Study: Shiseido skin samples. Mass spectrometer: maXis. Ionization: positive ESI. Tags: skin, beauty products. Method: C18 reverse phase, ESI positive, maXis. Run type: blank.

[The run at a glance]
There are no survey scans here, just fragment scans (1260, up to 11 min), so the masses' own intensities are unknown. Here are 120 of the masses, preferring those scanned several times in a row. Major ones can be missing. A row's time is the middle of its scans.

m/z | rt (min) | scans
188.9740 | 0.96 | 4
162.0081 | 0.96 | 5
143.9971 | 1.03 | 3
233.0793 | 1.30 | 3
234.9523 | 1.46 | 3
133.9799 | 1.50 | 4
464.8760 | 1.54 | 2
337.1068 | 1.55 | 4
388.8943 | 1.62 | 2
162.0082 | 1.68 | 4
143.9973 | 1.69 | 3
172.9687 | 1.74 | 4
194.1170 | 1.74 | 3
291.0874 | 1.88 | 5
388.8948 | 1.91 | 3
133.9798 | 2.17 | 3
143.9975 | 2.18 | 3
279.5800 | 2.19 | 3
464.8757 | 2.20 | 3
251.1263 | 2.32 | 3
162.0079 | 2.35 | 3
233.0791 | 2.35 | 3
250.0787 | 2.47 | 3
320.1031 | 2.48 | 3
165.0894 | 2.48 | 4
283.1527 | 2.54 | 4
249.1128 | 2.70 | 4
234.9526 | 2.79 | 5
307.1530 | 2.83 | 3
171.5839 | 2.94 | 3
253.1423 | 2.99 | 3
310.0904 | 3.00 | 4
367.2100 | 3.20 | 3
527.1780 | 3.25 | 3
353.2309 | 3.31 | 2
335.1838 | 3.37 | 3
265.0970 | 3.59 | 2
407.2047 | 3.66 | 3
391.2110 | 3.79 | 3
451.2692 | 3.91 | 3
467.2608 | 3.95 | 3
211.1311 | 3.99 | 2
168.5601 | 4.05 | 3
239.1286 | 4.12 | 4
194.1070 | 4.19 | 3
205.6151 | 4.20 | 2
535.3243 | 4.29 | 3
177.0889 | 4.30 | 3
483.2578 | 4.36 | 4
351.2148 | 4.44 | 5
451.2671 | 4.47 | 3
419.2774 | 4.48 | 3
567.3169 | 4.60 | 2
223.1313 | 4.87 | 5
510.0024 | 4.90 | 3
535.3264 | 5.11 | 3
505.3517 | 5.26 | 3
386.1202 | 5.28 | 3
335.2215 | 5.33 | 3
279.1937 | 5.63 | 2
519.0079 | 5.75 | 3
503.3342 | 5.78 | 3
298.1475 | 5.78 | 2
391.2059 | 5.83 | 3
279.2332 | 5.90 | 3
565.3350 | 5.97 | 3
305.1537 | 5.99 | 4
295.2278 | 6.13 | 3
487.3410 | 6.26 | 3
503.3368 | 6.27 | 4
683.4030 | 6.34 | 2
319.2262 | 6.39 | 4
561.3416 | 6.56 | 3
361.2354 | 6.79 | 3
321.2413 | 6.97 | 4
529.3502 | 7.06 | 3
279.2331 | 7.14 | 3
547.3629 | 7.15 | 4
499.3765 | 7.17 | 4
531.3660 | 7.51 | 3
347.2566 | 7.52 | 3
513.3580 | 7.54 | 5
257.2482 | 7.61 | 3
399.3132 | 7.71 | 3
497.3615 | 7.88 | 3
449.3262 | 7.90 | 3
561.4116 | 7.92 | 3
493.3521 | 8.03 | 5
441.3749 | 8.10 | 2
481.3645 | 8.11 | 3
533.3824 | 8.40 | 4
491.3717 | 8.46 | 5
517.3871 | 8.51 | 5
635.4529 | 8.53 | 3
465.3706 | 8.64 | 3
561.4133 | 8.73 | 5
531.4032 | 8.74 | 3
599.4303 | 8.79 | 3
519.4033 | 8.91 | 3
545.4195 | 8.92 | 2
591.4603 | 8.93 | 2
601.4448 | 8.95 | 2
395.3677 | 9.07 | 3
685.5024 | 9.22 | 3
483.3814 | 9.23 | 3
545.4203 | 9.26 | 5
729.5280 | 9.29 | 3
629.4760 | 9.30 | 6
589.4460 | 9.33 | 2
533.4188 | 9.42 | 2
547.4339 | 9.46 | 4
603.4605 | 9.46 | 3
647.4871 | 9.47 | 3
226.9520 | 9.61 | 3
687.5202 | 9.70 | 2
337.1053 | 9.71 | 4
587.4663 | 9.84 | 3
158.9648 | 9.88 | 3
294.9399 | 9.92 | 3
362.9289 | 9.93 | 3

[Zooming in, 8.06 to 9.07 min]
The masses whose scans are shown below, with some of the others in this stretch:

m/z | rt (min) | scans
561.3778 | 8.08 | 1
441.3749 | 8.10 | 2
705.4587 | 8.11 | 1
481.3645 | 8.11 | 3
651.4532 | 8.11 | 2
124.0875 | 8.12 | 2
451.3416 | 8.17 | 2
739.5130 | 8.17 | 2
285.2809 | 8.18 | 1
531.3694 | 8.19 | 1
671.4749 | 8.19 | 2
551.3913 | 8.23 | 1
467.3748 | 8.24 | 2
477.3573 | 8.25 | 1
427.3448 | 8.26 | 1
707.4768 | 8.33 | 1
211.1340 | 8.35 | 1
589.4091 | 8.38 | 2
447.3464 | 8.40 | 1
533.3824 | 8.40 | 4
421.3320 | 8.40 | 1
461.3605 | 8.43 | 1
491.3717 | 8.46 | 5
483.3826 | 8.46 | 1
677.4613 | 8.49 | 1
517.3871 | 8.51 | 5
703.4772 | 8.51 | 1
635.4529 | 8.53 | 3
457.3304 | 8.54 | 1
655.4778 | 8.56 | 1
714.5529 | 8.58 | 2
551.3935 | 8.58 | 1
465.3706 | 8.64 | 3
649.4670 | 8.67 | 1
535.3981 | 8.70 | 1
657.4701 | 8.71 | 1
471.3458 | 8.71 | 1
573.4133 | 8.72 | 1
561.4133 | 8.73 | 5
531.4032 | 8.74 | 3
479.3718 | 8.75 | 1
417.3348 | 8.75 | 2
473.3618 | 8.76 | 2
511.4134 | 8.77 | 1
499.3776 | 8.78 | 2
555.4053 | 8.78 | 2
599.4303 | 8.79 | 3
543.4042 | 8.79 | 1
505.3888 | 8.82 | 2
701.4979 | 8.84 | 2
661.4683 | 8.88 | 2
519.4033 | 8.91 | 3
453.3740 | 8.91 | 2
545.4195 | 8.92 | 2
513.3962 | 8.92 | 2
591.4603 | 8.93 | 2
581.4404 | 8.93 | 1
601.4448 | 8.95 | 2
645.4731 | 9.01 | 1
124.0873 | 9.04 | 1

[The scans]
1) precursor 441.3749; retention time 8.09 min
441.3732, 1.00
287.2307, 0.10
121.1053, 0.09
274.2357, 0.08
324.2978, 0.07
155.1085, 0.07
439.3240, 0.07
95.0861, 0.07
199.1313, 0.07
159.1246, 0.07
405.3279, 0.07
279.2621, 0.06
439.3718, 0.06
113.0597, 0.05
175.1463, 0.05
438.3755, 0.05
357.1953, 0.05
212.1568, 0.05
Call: Small ions: 155.1085 C9H15O2+, 95.0861 C7H11+.

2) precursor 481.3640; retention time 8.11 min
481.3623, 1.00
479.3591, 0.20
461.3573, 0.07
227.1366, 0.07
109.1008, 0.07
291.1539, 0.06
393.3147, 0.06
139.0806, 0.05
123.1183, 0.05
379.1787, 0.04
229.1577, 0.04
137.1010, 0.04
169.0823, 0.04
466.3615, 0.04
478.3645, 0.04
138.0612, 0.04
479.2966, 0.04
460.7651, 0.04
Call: Precursor loses HF to 461.3573. Small ions: 123.1183 C9H15+.

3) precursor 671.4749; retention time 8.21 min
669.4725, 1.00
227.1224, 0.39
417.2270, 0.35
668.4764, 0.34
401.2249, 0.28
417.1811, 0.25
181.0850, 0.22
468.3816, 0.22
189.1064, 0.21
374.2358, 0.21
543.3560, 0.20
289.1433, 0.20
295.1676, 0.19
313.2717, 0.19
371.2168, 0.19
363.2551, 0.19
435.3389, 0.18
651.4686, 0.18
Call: Ion formula C37H67O10+; adduct and structure open. This scan alone may not settle the call.

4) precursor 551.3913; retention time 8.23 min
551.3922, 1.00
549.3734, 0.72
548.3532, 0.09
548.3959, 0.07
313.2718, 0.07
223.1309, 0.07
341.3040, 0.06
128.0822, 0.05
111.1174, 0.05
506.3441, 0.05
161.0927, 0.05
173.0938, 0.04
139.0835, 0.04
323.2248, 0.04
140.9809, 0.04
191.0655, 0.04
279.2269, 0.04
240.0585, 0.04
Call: Small ions: 111.1174 C8H15+.

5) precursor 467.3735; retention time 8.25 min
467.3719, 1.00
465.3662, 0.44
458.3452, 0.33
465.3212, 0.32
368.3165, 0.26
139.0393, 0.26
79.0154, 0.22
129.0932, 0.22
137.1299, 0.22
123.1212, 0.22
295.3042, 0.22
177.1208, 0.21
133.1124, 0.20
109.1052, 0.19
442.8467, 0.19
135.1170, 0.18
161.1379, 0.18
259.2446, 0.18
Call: Ion formula probably C26H52NaO5+. Another ion of the same compound would help confirm this. Some main peaks are unassigned, so the spectrum may be mixed.

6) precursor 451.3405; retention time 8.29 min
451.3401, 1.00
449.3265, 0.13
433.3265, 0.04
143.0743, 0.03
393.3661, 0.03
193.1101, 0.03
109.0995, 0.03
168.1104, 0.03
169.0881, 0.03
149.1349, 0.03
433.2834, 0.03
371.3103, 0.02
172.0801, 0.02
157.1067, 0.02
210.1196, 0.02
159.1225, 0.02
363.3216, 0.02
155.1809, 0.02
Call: Precursor loses H2O to 433.3265. Small ions: 155.1809 C11H23+.

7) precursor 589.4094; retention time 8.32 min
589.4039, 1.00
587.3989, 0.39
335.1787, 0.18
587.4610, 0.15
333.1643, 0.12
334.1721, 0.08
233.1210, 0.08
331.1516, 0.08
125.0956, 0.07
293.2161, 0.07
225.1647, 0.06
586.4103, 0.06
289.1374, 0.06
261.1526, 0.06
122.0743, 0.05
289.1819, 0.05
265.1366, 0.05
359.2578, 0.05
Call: Unknown.

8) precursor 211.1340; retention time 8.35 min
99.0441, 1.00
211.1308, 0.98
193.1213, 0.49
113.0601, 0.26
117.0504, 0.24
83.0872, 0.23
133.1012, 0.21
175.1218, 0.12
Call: C12H19O3+; most likely C12H18O3 as [M+H]+. No structure assigned. (p = 0.96).
Peak assignments:
m/z 211.1308 C12H19O3+ precursor
m/z 193.1213 C12H17O2+ (loss of H2O)
m/z 133.1012 C10H13+ (loss of C2H6O3)
m/z 113.0601 C6H9O2+ (loss of C6H10O)
m/z 99.0441 C5H7O2+ (loss of C7H12O)
m/z 83.0872 C6H11+ (loss of C6H8O3)

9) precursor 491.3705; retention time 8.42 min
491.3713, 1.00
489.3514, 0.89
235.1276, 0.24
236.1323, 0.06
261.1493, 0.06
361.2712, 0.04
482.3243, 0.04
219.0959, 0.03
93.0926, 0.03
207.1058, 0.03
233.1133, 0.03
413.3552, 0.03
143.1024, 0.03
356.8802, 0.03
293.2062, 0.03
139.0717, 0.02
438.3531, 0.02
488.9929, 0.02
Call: Tentative formulas, best first: C25H51N2O7+ 0.10.

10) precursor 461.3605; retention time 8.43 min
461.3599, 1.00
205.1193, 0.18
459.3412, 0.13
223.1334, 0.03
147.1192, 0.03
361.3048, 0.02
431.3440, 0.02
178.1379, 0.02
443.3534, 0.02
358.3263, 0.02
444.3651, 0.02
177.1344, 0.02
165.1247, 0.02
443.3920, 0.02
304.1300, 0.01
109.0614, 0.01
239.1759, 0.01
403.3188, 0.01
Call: Tentative formulas, best first: C24H49N2O6+ 0.49. Precursor loses H2O to 443.3534.

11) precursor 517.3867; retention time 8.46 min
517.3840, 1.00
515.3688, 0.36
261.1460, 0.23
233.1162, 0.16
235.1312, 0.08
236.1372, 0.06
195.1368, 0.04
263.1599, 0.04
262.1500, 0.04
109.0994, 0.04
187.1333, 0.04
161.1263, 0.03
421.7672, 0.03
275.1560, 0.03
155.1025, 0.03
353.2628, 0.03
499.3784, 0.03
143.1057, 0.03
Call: Unknown.

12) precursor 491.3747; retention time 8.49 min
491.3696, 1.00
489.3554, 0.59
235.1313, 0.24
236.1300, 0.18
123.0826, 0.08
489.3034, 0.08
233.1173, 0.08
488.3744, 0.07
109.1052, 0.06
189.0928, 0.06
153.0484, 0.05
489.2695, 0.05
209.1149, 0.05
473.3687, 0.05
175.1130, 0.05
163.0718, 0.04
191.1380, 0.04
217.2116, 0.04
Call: Ion formula probably C30H51O5+.

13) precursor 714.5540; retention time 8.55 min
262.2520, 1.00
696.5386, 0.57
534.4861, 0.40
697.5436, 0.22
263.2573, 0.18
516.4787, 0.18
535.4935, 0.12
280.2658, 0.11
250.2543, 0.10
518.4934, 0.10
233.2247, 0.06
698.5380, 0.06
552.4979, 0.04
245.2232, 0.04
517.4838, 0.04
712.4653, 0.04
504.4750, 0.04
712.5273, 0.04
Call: A weak lead: HexCer 34:2;O3, C40H75NO9, [M+H]+. (p = 0.51).
Peak assignments:
m/z 696.5386 C40H74NO8+ (loss of H2O)
m/z 552.4979 C34H66NO4+ (loss of C6H10O5)
m/z 535.4935 C38H63O+
m/z 534.4861 C34H64NO3+ (loss of C6H12O6)
m/z 518.4934 C34H64NO2+ (loss of C6H12O7)
m/z 516.4787 C34H62NO2+ (loss of C6H14O7)
m/z 280.2658 C18H34NO+
m/z 262.2520 C18H32N+
m/z 250.2543 C17H32N+
m/z 233.2247 C17H29+

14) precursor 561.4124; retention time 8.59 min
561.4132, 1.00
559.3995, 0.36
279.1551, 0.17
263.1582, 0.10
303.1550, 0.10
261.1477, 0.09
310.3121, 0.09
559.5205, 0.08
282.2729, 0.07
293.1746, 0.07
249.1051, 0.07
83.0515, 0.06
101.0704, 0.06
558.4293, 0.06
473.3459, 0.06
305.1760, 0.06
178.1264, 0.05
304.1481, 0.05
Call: Tentative formulas, best first: C29H57N2O8+ 0.08. Small ions: 101.0704 C4H9N2O+.

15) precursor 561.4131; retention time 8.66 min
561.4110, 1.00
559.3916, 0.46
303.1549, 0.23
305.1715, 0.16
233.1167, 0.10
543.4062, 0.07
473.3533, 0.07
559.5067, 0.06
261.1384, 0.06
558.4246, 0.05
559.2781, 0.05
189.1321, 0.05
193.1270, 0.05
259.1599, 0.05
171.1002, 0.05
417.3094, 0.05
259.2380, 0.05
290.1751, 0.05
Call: Tentative formulas, best first: C29H57N2O8+ 0.67. If right, neutral C29H56N2O8, [M+H]+. If C29H57N2O8+: assigned ions: 543.4062 C29H55N2O7+, 303.1549 C13H23N2O6+, 290.1751 C17H24NO3+, 261.1384 C18H17N2+, 259.2380 C14H31N2O2+, 233.1167 C14H17O3+, 171.1002 C9H15O3+. Precursor loses H2O to 543.4062.

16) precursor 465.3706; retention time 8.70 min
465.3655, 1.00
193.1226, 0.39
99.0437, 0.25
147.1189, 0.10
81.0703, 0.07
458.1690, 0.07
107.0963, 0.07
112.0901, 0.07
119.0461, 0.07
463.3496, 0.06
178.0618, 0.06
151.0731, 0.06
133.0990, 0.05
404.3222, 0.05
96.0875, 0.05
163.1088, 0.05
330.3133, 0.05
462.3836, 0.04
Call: Tentative formulas, best first: C27H49N2O4+ 0.17.

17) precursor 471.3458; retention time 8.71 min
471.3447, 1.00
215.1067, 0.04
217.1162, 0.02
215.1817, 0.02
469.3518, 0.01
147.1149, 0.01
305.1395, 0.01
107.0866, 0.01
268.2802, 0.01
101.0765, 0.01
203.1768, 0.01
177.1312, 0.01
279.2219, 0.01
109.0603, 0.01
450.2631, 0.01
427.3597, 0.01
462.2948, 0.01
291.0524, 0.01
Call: Ion formula probably C30H47O4+.

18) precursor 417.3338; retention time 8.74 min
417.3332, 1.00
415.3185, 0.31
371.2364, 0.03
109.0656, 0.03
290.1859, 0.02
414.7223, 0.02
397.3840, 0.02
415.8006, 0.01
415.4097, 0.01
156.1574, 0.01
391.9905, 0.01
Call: Ion formula probably C27H45O3+. This scan alone may not settle the call.

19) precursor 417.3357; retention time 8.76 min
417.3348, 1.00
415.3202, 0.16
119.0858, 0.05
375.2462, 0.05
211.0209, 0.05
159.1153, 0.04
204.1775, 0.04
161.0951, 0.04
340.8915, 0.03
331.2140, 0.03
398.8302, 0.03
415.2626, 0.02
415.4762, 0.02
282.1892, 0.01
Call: Ion formula probably C27H45O3+.

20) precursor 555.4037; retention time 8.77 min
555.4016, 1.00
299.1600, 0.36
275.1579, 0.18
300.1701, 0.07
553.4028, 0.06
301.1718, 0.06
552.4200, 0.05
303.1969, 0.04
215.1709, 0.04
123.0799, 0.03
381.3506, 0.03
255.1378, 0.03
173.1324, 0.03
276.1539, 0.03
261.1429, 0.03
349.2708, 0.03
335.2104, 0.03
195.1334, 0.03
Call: Ion formula C33H56NaO5+; adduct and structure open. Another ion of the same compound would help confirm this. (p = 0.91).
Peak assignments:
m/z 555.4016 C33H56NaO5+ precursor
m/z 299.1600 C17H24NaO3+
m/z 195.1334 C10H20NaO2+
m/z 173.1324 C13H17+

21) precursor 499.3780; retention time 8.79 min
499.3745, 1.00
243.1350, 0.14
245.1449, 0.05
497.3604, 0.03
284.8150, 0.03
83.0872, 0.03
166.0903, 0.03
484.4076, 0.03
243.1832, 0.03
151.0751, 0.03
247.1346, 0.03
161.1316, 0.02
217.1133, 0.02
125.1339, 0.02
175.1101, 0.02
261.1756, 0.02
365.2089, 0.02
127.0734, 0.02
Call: Small ions: 125.1339 C9H17+, 83.0872 C6H11+.

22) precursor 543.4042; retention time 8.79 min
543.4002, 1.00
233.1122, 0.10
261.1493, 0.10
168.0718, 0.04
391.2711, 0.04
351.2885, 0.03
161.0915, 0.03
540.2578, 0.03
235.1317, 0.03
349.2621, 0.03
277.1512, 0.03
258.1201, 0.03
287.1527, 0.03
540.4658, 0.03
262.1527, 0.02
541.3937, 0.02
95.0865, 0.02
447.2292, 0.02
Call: Small ions: 95.0865 C7H11+.

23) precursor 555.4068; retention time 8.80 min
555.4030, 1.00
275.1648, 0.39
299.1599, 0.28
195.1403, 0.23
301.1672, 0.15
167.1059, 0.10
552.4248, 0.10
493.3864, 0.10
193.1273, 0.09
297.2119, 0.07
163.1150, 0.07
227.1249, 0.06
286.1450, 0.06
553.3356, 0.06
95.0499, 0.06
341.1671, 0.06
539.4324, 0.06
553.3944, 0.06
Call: Ion formula probably C33H56NaO5+. Another ion of the same compound would help confirm this.

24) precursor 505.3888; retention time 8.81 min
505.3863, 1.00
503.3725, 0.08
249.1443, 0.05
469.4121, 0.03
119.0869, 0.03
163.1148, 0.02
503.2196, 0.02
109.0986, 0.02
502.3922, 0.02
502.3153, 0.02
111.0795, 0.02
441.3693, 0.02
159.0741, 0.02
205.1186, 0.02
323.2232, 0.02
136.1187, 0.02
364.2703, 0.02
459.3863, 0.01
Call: Precursor loses HCl to 469.4121, CH2O2 to 459.3863, CH2O2 + H2O to 441.3693.

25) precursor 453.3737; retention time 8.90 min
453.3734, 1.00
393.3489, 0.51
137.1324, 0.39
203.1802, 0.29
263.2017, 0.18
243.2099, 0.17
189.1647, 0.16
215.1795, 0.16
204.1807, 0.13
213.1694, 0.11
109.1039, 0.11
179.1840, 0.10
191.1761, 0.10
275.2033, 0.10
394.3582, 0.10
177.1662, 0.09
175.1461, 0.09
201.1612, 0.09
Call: Ion formula C31H49O2+; adduct and structure open. (p = 0.97).
Peak assignments:
m/z 453.3734 C31H49O2+ precursor
m/z 393.3489 C29H45+ (loss of C2H4O2)
m/z 275.2033 C18H27O2+ (loss of C13H22)
m/z 263.2017 C17H27O2+ (loss of C14H22)
m/z 243.2099 C18H27+
m/z 215.1795 C16H23+
m/z 203.1802 C15H23+
m/z 189.1647 C14H21+
m/z 137.1324 C10H17+
Candidates for C31H48O2 [M+H]+, with the chance of each:
COC(=O)C12CCC(C)(C)CC1C1=CCC3C4(C)CC=CC(C)(C)C4CCC3(C)C1(C)CC2: 17%
COC(=O)C12CCC(C)(C)CC1C1=CCC3C4(C)CCC(=C(C)C)C4CCC3(C)C1(C)CC2: 11%
COC(=O)C12CCC(C)(C)CC1C1=CCC3C4(C)CCC(C)C(C)=C4CCC3(C)C1(C)CC2: 5%
something else: 67%

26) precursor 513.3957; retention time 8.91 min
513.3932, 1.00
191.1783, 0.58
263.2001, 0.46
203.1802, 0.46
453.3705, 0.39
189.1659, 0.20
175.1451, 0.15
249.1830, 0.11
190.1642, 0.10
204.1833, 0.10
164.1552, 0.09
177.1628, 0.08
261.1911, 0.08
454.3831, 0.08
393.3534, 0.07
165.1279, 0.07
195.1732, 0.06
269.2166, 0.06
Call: Ion formula C33H53O4+; adduct and structure open. (p = 0.99). Likely class: Prenol lipids.
Peak assignments:
m/z 513.3932 C33H53O4+ precursor
m/z 453.3705 C31H49O2+ (loss of C2H4O2)
m/z 393.3534 C29H45+ (loss of C4H8O4)
m/z 263.2001 C17H27O2+
m/z 249.1830 C16H25O2+
m/z 203.1802 C15H23+
m/z 195.1732 C13H23O+
m/z 191.1783 C14H23+
m/z 189.1659 C14H21+
m/z 177.1628 C13H21+
m/z 165.1279 C11H17O+

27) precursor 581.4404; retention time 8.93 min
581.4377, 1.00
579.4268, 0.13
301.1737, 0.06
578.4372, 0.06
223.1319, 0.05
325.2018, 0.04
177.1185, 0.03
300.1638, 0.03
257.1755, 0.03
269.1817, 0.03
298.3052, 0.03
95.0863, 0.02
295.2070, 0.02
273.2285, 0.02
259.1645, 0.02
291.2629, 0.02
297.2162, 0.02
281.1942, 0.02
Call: Small ions: 95.0863 C7H11+.

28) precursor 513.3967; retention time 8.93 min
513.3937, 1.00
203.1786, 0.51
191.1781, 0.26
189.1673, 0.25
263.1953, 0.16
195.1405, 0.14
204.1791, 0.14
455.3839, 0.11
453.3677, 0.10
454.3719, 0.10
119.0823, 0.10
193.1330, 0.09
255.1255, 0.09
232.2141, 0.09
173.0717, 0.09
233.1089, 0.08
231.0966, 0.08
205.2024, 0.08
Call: Ion formula C33H53O4+; adduct and structure open. This scan alone may not settle the call.

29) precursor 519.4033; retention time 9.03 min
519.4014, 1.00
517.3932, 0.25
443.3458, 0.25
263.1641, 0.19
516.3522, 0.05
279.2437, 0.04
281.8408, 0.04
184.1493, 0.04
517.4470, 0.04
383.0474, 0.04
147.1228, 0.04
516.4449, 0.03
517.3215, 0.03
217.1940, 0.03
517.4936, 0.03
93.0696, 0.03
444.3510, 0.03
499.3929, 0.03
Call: Ion formula C30H56NaO5+; adduct and structure open. This scan alone may not settle the call.

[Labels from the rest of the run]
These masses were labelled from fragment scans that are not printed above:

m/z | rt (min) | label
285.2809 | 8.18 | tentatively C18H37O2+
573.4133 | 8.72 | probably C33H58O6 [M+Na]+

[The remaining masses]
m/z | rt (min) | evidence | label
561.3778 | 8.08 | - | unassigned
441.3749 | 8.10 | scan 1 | unassigned
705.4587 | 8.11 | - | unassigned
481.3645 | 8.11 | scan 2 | unassigned
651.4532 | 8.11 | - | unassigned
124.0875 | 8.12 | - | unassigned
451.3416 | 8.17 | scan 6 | unassigned
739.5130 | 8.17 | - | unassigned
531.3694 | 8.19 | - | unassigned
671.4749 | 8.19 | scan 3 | probably C37H67O10+
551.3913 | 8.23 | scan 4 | unassigned
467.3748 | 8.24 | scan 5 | tentatively C26H52NaO5+ (the spectrum may be mixed)
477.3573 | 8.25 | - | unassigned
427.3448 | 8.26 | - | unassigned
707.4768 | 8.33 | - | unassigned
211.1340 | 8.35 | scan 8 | probably C12H18O3 [M+H]+
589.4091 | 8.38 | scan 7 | unassigned
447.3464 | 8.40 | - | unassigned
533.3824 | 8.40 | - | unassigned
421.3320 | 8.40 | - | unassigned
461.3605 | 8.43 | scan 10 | unassigned
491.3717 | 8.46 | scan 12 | tentatively C30H51O5+
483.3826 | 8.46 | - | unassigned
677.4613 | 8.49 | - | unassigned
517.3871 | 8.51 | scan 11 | unassigned
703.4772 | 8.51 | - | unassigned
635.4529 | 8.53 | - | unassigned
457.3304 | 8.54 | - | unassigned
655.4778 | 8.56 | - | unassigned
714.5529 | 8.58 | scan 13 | tentatively HexCer 34:2;O3, C40H75NO9 [M+H]+
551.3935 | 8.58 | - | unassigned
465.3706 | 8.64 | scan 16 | unassigned
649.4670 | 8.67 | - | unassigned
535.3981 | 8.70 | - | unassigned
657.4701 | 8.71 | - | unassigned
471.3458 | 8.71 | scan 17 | tentatively C30H47O4+
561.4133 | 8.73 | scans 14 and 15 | unassigned
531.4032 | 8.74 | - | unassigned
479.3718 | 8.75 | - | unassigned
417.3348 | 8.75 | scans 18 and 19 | tentatively C27H45O3+
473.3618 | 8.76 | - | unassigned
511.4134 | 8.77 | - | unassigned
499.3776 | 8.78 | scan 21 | unassigned
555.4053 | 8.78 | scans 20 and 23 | probably C33H56NaO5+
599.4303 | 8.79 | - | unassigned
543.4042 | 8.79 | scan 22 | unassigned
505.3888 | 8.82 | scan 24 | unassigned
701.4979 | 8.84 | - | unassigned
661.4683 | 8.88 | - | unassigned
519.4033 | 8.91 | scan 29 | probably C30H56NaO5+
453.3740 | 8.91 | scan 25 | C31H49O2+
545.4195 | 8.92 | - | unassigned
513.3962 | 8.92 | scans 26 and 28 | C33H53O4+
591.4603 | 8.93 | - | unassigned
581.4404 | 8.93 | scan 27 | unassigned
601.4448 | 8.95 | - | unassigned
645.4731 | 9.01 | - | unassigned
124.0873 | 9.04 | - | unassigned